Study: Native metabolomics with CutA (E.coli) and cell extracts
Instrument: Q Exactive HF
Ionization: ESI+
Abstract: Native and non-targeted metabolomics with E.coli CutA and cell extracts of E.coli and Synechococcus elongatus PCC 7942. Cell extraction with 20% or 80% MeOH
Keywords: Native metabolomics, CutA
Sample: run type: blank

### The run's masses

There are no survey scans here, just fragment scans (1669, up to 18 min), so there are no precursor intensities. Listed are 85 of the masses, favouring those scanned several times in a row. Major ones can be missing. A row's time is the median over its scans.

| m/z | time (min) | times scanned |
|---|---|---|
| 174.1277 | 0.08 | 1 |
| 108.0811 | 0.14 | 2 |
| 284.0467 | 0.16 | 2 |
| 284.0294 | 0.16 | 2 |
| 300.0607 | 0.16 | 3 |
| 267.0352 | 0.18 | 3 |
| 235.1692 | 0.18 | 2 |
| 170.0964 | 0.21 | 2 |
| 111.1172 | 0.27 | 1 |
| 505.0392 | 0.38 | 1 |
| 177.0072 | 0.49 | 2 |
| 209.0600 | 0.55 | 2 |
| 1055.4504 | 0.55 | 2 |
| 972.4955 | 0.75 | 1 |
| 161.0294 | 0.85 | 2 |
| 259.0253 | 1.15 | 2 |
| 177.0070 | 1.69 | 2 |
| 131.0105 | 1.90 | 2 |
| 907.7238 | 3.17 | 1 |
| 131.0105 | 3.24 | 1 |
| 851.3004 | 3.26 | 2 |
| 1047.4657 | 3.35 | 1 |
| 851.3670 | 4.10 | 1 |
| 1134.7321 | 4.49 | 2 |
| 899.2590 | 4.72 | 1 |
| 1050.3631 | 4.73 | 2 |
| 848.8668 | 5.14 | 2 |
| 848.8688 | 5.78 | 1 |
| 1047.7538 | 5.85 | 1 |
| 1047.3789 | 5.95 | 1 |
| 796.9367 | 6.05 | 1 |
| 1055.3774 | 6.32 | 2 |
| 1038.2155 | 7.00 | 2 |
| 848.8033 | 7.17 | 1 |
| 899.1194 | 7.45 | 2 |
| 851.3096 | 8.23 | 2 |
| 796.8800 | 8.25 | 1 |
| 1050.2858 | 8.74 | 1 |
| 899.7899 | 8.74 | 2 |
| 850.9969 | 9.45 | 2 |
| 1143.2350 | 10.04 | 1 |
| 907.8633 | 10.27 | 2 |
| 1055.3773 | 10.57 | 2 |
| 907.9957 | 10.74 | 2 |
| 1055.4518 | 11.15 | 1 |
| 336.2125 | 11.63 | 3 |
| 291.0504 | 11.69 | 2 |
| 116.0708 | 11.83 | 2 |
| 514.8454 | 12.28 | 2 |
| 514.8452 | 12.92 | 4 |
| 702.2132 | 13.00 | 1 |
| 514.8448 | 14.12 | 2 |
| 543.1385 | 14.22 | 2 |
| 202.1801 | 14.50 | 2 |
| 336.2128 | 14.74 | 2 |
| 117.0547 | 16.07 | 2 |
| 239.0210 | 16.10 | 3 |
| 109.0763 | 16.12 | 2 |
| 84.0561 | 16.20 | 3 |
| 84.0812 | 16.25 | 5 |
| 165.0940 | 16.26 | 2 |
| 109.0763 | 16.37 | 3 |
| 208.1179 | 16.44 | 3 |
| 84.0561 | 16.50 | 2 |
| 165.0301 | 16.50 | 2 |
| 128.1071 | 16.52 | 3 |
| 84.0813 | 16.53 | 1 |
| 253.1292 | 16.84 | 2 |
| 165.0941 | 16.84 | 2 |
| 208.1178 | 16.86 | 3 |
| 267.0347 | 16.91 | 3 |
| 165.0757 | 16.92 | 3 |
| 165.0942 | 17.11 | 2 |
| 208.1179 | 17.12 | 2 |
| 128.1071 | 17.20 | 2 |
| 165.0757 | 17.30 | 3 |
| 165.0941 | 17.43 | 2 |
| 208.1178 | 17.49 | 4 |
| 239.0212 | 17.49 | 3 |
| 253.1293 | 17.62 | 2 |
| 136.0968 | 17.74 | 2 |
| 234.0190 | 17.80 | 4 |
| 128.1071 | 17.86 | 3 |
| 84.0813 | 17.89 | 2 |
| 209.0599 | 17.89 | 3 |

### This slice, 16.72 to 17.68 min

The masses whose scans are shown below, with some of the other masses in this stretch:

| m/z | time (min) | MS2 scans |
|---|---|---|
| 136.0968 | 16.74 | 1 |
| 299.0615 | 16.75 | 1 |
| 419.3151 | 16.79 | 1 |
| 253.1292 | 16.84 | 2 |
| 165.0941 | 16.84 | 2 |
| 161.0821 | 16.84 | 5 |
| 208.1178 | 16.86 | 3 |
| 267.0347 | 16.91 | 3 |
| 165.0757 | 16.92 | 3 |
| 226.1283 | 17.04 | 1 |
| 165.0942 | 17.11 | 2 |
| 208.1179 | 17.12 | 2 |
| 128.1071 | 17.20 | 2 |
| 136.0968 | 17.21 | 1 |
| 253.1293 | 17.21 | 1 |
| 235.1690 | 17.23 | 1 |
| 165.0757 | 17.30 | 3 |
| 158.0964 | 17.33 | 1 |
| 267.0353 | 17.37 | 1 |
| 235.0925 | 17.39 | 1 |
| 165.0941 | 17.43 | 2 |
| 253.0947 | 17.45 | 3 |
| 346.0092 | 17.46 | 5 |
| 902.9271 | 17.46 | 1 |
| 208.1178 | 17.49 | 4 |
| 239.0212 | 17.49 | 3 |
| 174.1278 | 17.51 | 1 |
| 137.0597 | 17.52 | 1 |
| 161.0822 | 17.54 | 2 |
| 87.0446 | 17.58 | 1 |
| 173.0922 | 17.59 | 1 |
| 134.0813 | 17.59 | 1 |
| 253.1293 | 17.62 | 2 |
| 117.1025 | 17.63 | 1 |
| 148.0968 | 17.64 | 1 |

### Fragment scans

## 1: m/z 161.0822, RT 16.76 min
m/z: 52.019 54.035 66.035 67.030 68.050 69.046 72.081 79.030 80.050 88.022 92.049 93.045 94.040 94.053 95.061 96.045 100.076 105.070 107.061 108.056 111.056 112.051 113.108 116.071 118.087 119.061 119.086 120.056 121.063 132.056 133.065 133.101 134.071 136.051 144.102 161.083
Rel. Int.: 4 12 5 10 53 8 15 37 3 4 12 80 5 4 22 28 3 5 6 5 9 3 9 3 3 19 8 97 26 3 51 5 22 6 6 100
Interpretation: The ion is C8H9N4+. Estimated probability 1.00.
Peak assignments:
- 54.035 C3H4N+ (C5H5N3 lost)
- 66.035 C4H4N+ (C4H5N3 lost)
- 67.030 C3H3N2+ (C5H6N2 lost)
- 68.050 C4H6N+ (C4H3N3 lost)
- 69.046 C3H5N2+ (C5H4N2 lost)
- 79.030 C4H3N2+ (C4H6N2 lost)
- 92.049 C6H6N+ (C2H3N3 lost)
- 93.045 C5H5N2+ (C3H4N2 lost)
- 94.040 C4H4N3+ (C4H5N lost)
- 95.061 C5H7N2+ (C3H2N2 lost)
- 107.061 C6H7N2+ (C2H2N2 lost)
- 108.056 C5H6N3+ (C3H3N lost)
- 119.061 C7H7N2+ (CH2N2 lost)
- 120.056 C6H6N3+ (C2H3N lost)
- 121.063 C6H7N3+•
- 134.071 C7H8N3+ (HCN lost)
- 161.083 C8H9N4+ (precursor)

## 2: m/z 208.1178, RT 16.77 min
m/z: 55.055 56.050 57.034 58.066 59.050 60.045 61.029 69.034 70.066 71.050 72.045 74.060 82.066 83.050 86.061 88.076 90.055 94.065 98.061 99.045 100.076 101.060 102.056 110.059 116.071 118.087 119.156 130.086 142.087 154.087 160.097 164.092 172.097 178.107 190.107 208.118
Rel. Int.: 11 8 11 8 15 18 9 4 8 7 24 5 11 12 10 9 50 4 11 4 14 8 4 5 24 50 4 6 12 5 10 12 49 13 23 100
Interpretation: The ion is C8H18NO5+. Estimated probability 1.00.
Peak assignments:
- 55.055 C4H7+ (C4H11NO5 lost)
- 56.050 C3H6N+ (C5H12O5 lost)
- 57.034 C3H5O+ (C5H13NO4 lost)
- 58.066 C3H8N+ (C5H10O5 lost)
- 59.050 C3H7O+ (C5H11NO4 lost)
- 60.045 C2H6NO+ (C6H12O4 lost)
- 61.029 C2H5O2+ (C6H13NO3 lost)
- 69.034 C4H5O+
- 70.066 C4H8N+ (C4H10O5 lost)
- 71.050 C4H7O+ (C4H11NO4 lost)
- 72.045 C3H6NO+ (C5H12O4 lost)
- 74.060 C3H8NO+ (C5H10O4 lost)
- 82.066 C5H8N+
- 83.050 C5H7O+
- 86.061 C4H8NO+ (C4H10O4 lost)
- 88.076 C4H10NO+ (C4H8O4 lost)
- 90.055 C3H8NO2+ (C5H10O3 lost)
- 94.065 C6H8N+
- 98.061 C5H8NO+
- 99.045 C5H7O2+
- 100.076 C5H10NO+ (C3H8O4 lost)
- 101.060 C5H9O2+ (C3H9NO3 lost)
- 102.056 C4H8NO2+ (C4H10O3 lost)
- 116.071 C5H10NO2+ (C3H8O3 lost)
- 118.087 C5H12NO2+ (C3H6O3 lost)
- 130.086 C6H12NO2+ (C2H6O3 lost)
- 142.087 C7H12NO2+
- 154.087 C8H12NO2+ (3 H2O lost)
- 160.097 C7H14NO3+ (CH4O2 lost)
- 164.092 C6H14NO4+ (C2H4O lost)
- 172.097 C8H14NO3+ (2 H2O lost)
- 178.107 C7H16NO4+ (CH2O lost)
- 190.107 C8H16NO4+ (H2O lost)
- 208.118 C8H18NO5+ (precursor)

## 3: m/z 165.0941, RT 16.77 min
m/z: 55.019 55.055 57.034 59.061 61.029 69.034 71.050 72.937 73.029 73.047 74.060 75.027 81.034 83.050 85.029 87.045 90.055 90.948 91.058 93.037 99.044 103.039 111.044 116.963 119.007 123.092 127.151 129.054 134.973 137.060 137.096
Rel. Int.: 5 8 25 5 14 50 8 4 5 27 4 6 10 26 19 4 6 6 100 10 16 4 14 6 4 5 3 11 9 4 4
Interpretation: Fragments with one fitting formula: 61.029 C2H5O2+. Formula candidates: C7H17O2S+ 0.44. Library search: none.

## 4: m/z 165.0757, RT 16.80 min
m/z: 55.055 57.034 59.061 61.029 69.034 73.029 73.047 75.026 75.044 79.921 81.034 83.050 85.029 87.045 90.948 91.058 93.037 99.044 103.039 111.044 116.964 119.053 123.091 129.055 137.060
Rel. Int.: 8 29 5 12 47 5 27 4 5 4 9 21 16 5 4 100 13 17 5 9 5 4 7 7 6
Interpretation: C6H13O5+; most likely C6H12O5 as [M+H]+. No structure assigned. Estimated probability 0.95.
Possible structures for C6H12O5 [M+H]+ (probability):
- 0.10 2-deoxyglucose, O=CCC(O)C(O)C(O)CO
- 0.10 2-[(1R)-1,2-dihydroxyethyl]oxolane-3,4-diol, OCC(O)C1OCC(O)C1O
- 0.09 1,5-anhydro-glucitol, OCC1OCC(O)C(O)C1O
- 0.07 OCC(O)C1OC(CO)C1O
- 0.07 Arabino-2-deoxyhexose, OCC1OC(O)CC(O)C1O
- 0.57 other
Peak assignments:
- 55.055 C4H7+ (C2H6O5 lost)
- 57.034 C3H5O+ (C3H8O4 lost)
- 61.029 C2H5O2+ (C4H8O3 lost)
- 69.034 C4H5O+
- 73.029 C3H5O2+ (C3H8O3 lost)
- 75.044 C3H7O2+ (C3H6O3 lost)
- 81.034 C5H5O+
- 83.050 C5H7O+
- 85.029 C4H5O2+
- 87.045 C4H7O2+ (C2H6O3 lost)
- 99.044 C5H7O2+
- 103.039 C4H7O3+ (C2H6O2 lost)
- 111.044 C6H7O2+ (3 H2O lost)
- 129.055 C6H9O3+ (2 H2O lost)

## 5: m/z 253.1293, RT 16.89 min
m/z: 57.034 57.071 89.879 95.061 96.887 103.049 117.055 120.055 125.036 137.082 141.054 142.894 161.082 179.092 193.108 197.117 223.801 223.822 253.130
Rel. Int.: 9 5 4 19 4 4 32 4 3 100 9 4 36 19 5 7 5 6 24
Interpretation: Tentative composition C11H17N4O3+. Estimated probability 0.59.
Peak assignments:
- 57.034 C3H5O+ (C8H12N4O2 lost)
- 57.071 C4H9+ (C7H8N4O3 lost)
- 95.061 C5H7N2+ (C6H10N2O3 lost)
- 117.055 C5H9O3+ (C6H8N4 lost)
- 120.055 C6H6N3+ (C5H11NO3 lost)
- 137.082 C6H9N4+ (C5H8O3 lost)
- 141.054 C7H9O3+ (C4H8N4 lost)
- 161.082 C8H9N4+ (C3H8O3 lost)
- 179.092 C8H11N4O+ (C3H6O2 lost)
- 193.108 C9H13N4O+ (C2H4O2 lost)
- 253.130 C11H17N4O3+ (precursor)

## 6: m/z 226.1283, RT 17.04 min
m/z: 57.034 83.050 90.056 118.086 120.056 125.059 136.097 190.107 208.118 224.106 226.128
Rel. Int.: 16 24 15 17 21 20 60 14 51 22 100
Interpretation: Tentative composition C8H20NO6+. Estimated probability 0.74.
Possible structures for C8H19NO6 [M+H]+ (probability):
- 0.15 6-(2-hydroxyethylamino)hexane-1,2,3,4,5-pentol, OCCNCC(O)C(O)C(O)C(O)CO
- 0.85 other
Peak assignments:
- 57.034 C3H5O+
- 83.050 C5H7O+
- 90.056 C3H8NO2+ (C5H12O4 lost)
- 118.086 C5H12NO2+ (C3H8O4 lost)
- 125.059 C7H9O2+
- 136.097 C5H14NO3+ (C3H6O3 lost)
- 208.118 C8H18NO5+ (H2O lost)

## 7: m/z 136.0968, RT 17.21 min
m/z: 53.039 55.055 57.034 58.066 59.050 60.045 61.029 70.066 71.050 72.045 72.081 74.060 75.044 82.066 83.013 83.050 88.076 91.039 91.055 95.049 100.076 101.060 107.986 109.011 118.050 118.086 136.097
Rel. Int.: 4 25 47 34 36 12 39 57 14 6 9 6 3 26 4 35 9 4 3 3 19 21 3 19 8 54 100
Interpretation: C5H14NO3+; most likely C5H13NO3 as [M+H]+. No structure assigned. Estimated probability 0.85. Likely class: Organooxygen compounds.
Possible structures for C5H13NO3 [M+H]+ (probability):
- 0.08 4-aminopentane-1,2,3-triol, CC(N)C(O)C(O)CO
- 0.05 3-aminopentane-1,2,4-triol, CC(O)C(N)C(O)CO
- 0.87 other
Peak assignments:
- 53.039 C4H5+
- 55.055 C4H7+
- 57.034 C3H5O+
- 58.066 C3H8N+ (C2H6O3 lost)
- 59.050 C3H7O+ (C2H7NO2 lost)
- 60.045 C2H6NO+ (C3H8O2 lost)
- 61.029 C2H5O2+ (C3H9NO lost)
- 70.066 C4H8N+
- 71.050 C4H7O+
- 72.045 C3H6NO+
- 72.081 C4H10N+ (CH2O2 + H2O lost)
- 74.060 C3H8NO+ (C2H6O2 lost)
- 75.044 C3H7O2+ (C2H7NO lost)
- 82.066 C5H8N+ (3 H2O lost)
- 83.050 C5H7O+ (2 H2O + NH3 lost)
- 88.076 C4H10NO+ (CH4O2 lost)
- 91.039 C3H7O3+ (C2H7N lost)
- 100.076 C5H10NO+ (2 H2O lost)
- 101.060 C5H9O2+ (H2O + NH3 lost)
- 118.086 C5H12NO2+ (H2O lost)
- 136.097 C5H14NO3+ (precursor)

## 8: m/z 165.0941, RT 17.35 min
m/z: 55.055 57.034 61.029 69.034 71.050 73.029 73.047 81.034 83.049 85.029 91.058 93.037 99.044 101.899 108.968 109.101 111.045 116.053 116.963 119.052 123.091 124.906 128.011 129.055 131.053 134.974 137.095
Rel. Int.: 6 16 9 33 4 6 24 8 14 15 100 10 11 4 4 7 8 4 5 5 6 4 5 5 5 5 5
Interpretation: Fragments with one fitting formula: 61.029 C2H5O2+. Formula candidates: C7H17O2S+ 0.33. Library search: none.

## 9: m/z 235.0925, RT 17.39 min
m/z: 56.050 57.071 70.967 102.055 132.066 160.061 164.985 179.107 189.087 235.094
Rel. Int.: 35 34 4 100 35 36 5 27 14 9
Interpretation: Tentatively Ethylenediaminetriacetic acid, O=C(O)CNCCN(CC(=O)O)CC(=O)O (C8H14N2O6, [M+H]+). Estimated probability 0.68. Likely class: Carboxylic acids and derivatives.
Possible structures for C8H14N2O6 [M+H]+ (probability):
- 0.68 Ethylenediaminetriacetic acid, O=C(O)CNCCN(CC(=O)O)CC(=O)O
- 0.32 other
Peak assignments:
- 56.050 C3H6N+ (C5H9NO6 lost)
- 57.071 C4H9+ (C4H6N2O6 lost)
- 102.055 C4H8NO2+ (C4H7NO4 lost)
- 160.061 C6H10NO4+ (C2H5NO2 lost)
- 189.087 C7H13N2O4+ (CH2O2 lost)
- 235.094 C8H15N2O6+ (precursor)

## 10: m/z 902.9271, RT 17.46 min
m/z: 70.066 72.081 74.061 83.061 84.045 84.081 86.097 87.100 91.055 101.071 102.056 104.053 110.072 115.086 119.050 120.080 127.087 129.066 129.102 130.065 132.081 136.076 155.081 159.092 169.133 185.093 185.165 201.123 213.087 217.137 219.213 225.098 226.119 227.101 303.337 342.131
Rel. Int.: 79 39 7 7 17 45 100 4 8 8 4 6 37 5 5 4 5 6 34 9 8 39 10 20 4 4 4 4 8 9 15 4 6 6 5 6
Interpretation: Fragments with one fitting formula: 129.066 C5H9N2O2+, 127.087 C6H11N2O+, 110.072 C5H8N3+, 101.071 C4H9N2O+, 91.055 C7H7+, 86.097 C5H12N+, 84.081 C5H10N+, 84.045 C4H6NO+, 83.061 C4H7N2+, 74.061 C3H8NO+, 72.081 C4H10N+, 70.066 C4H8N+. Commonly read as 110.072 (histidine immonium), 86.097 (leucine or isoleucine immonium), 84.081 (lysine or pipecolate immonium), though other structures fit. No formula scored well. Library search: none.

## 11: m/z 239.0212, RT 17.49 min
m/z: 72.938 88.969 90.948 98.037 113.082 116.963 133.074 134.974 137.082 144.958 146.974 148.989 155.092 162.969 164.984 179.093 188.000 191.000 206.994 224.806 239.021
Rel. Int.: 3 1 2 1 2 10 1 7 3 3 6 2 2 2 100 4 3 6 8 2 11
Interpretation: Likely iron adduct ion: FeC6H15O6+. Estimated probability 0.93.

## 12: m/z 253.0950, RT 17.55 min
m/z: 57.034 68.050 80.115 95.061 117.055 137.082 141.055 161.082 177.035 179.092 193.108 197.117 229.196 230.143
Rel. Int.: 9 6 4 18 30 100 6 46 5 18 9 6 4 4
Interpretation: Fragments with one fitting formula: 161.082 C8H9N4+, 137.082 C6H9N4+, 117.055 C5H9O3+, 95.061 C5H7N2+, 68.050 C4H6N+, 57.034 C3H5O+. No formula scored well. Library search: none.

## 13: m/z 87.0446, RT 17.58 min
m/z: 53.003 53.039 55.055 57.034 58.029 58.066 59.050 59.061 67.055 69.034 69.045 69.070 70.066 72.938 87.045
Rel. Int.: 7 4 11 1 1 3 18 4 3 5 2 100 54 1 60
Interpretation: Losses from the precursor: CO to 59.050. Fragments with one fitting formula: 59.050 C3H7O+, 55.055 C4H7+. No formula scored well. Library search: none.

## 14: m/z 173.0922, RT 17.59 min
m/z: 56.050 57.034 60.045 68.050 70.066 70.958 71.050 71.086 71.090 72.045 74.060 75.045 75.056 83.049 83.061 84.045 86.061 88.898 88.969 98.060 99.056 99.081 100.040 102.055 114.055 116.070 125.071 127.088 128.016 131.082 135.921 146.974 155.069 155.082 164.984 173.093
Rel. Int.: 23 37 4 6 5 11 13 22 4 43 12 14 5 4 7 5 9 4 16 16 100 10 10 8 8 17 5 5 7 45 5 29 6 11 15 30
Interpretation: The ion is C7H13N2O3+. Estimated probability 0.95.
Peak assignments:
- 56.050 C3H6N+ (C4H7NO3 lost)
- 57.034 C3H5O+ (C4H8N2O2 lost)
- 60.045 C2H6NO+ (C5H7NO2 lost)
- 68.050 C4H6N+ (C3H7NO3 lost)
- 70.066 C4H8N+ (C3H5NO3 lost)
- 71.050 C4H7O+ (C3H6N2O2 lost)
- 71.086 C5H11+ (C2H2N2O3 lost)
- 72.045 C3H6NO+ (C4H7NO2 lost)
- 74.060 C3H8NO+ (C4H5NO2 lost)
- 75.045 C3H7O2+ (C4H6N2O lost)
- 75.056 C2H7N2O+ (C5H6O2 lost)
- 83.061 C4H7N2+ (C3H6O3 lost)
- 84.045 C4H6NO+ (C3H7NO2 lost)
- 86.061 C4H8NO+ (C3H5NO2 lost)
- 98.060 C5H8NO+ (C2H5NO2 lost)
- 99.056 C4H7N2O+ (C3H6O2 lost)
- 99.081 C6H11O+ (CH2N2O2 lost)
- 100.040 C4H6NO2+ (C3H7NO lost)
- 102.055 C4H8NO2+ (C3H5NO lost)
- 114.055 C5H8NO2+ (C2H5NO lost)
- 116.070 C5H10NO2+ (C2H3NO lost)
- 125.071 C6H9N2O+ (CH4O2 lost)
- 127.088 C6H11N2O+ (CH2O2 lost)
- 131.082 C5H11N2O2+ (C2H2O lost)
- 173.093 C7H13N2O3+ (precursor)

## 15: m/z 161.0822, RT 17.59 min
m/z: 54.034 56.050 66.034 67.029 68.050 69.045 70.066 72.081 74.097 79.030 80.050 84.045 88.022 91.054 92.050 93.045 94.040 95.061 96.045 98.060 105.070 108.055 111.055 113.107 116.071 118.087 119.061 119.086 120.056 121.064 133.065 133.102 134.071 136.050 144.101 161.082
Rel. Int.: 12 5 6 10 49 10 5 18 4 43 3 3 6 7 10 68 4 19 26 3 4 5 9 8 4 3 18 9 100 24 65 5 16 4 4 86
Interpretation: The ion is C8H9N4+. Estimated probability 1.00.
Peak assignments:
- 54.034 C3H4N+ (C5H5N3 lost)
- 56.050 C3H6N+ (C5H3N3 lost)
- 66.034 C4H4N+ (C4H5N3 lost)
- 67.029 C3H3N2+ (C5H6N2 lost)
- 68.050 C4H6N+ (C4H3N3 lost)
- 69.045 C3H5N2+ (C5H4N2 lost)
- 79.030 C4H3N2+ (C4H6N2 lost)
- 92.050 C6H6N+ (C2H3N3 lost)
- 93.045 C5H5N2+ (C3H4N2 lost)
- 95.061 C5H7N2+ (C3H2N2 lost)
- 108.055 C5H6N3+ (C3H3N lost)
- 119.061 C7H7N2+ (CH2N2 lost)
- 120.056 C6H6N3+ (C2H3N lost)
- 121.064 C6H7N3+•
- 161.082 C8H9N4+ (precursor)

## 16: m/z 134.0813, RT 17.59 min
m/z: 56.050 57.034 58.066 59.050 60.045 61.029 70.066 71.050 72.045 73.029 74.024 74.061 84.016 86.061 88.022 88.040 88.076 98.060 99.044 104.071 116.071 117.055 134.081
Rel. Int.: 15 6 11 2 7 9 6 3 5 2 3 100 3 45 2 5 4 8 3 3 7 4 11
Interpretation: The ion is C5H12NO3+. Estimated probability 0.99.
Possible structures for C5H11NO3 [M+H]+ (probability):
- 0.22 3-amino-2,4-dihydroxypentanal, CC(O)C(N)C(O)C=O
- 0.06 3-amino-2,5-dihydroxypentanal, NC(CCO)C(O)C=O
- 0.05 4-amino-5-methyloxolane-2,3-diol, CC1OC(O)C(O)C1N
- 0.67 other
Peak assignments:
- 56.050 C3H6N+ (C2H6O3 lost)
- 57.034 C3H5O+ (C2H7NO2 lost)
- 58.066 C3H8N+ (C2H4O3 lost)
- 60.045 C2H6NO+ (C3H6O2 lost)
- 61.029 C2H5O2+ (C3H7NO lost)
- 70.066 C4H8N+ (CH2O2 + H2O lost)
- 72.045 C3H6NO+ (C2H6O2 lost)
- 74.061 C3H8NO+ (C2H4O2 lost)
- 86.061 C4H8NO+ (CH4O2 lost)
- 88.040 C3H6NO2+ (C2H6O lost)
- 88.076 C4H10NO+ (CH2O2 lost)
- 98.060 C5H8NO+ (2 H2O lost)
- 116.071 C5H10NO2+ (H2O lost)
- 117.055 C5H9O3+ (NH3 lost)
- 134.081 C5H12NO3+ (precursor)

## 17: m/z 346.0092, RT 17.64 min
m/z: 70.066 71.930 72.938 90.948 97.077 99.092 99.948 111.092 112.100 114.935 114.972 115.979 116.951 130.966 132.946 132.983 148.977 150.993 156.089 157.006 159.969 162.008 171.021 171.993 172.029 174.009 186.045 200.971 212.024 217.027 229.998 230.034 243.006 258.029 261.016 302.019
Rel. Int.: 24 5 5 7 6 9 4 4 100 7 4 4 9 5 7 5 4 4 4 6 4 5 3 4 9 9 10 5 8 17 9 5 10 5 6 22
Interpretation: Likely iron adduct ion: FeC10H14N2O8+. A better scan would help confirm this. Estimated probability 0.82.

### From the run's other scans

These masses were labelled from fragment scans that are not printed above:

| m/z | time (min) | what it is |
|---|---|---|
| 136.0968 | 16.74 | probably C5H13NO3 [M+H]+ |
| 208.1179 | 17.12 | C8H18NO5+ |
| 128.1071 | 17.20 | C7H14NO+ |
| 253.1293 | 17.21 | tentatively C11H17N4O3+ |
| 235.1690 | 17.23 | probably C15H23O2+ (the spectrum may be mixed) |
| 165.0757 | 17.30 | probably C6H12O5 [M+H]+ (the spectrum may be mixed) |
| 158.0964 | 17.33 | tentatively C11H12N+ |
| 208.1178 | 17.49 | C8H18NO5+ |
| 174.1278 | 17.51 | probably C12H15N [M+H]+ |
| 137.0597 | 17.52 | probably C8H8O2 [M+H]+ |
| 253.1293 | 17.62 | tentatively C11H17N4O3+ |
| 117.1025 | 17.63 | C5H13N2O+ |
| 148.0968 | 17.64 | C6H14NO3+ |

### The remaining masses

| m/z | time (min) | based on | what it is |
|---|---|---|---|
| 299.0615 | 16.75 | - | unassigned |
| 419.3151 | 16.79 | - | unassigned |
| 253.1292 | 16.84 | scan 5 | tentatively C11H17N4O3+ |
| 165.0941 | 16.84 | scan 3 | unassigned |
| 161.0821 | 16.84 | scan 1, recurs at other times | C8H9N4+ (perhaps background, or a peak's tail) |
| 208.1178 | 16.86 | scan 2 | C8H18NO5+ |
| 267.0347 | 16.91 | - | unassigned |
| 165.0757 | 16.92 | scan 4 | probably C6H12O5 [M+H]+ |
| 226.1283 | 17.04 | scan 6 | tentatively C8H20NO6+ |
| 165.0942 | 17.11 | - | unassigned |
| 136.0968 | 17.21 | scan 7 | probably C5H13NO3 [M+H]+ |
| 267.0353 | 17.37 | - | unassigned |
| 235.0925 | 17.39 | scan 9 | tentatively Ethylenediaminetriacetic acid, C8H14N2O6 [M+H]+ |
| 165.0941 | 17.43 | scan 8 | unassigned |
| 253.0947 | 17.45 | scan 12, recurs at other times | unassigned (perhaps background, or a peak's tail) |
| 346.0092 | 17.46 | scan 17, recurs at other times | probably an iron adduct ion (perhaps background, or a peak's tail) |
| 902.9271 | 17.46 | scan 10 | unassigned |
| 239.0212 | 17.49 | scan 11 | probably an iron adduct ion |
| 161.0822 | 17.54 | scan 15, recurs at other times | C8H9N4+ (perhaps background, or a peak's tail) |
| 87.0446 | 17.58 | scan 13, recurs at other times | unassigned (perhaps background, or a peak's tail) |
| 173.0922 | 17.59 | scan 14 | C7H13N2O3+ |
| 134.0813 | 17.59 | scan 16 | C5H12NO3+ |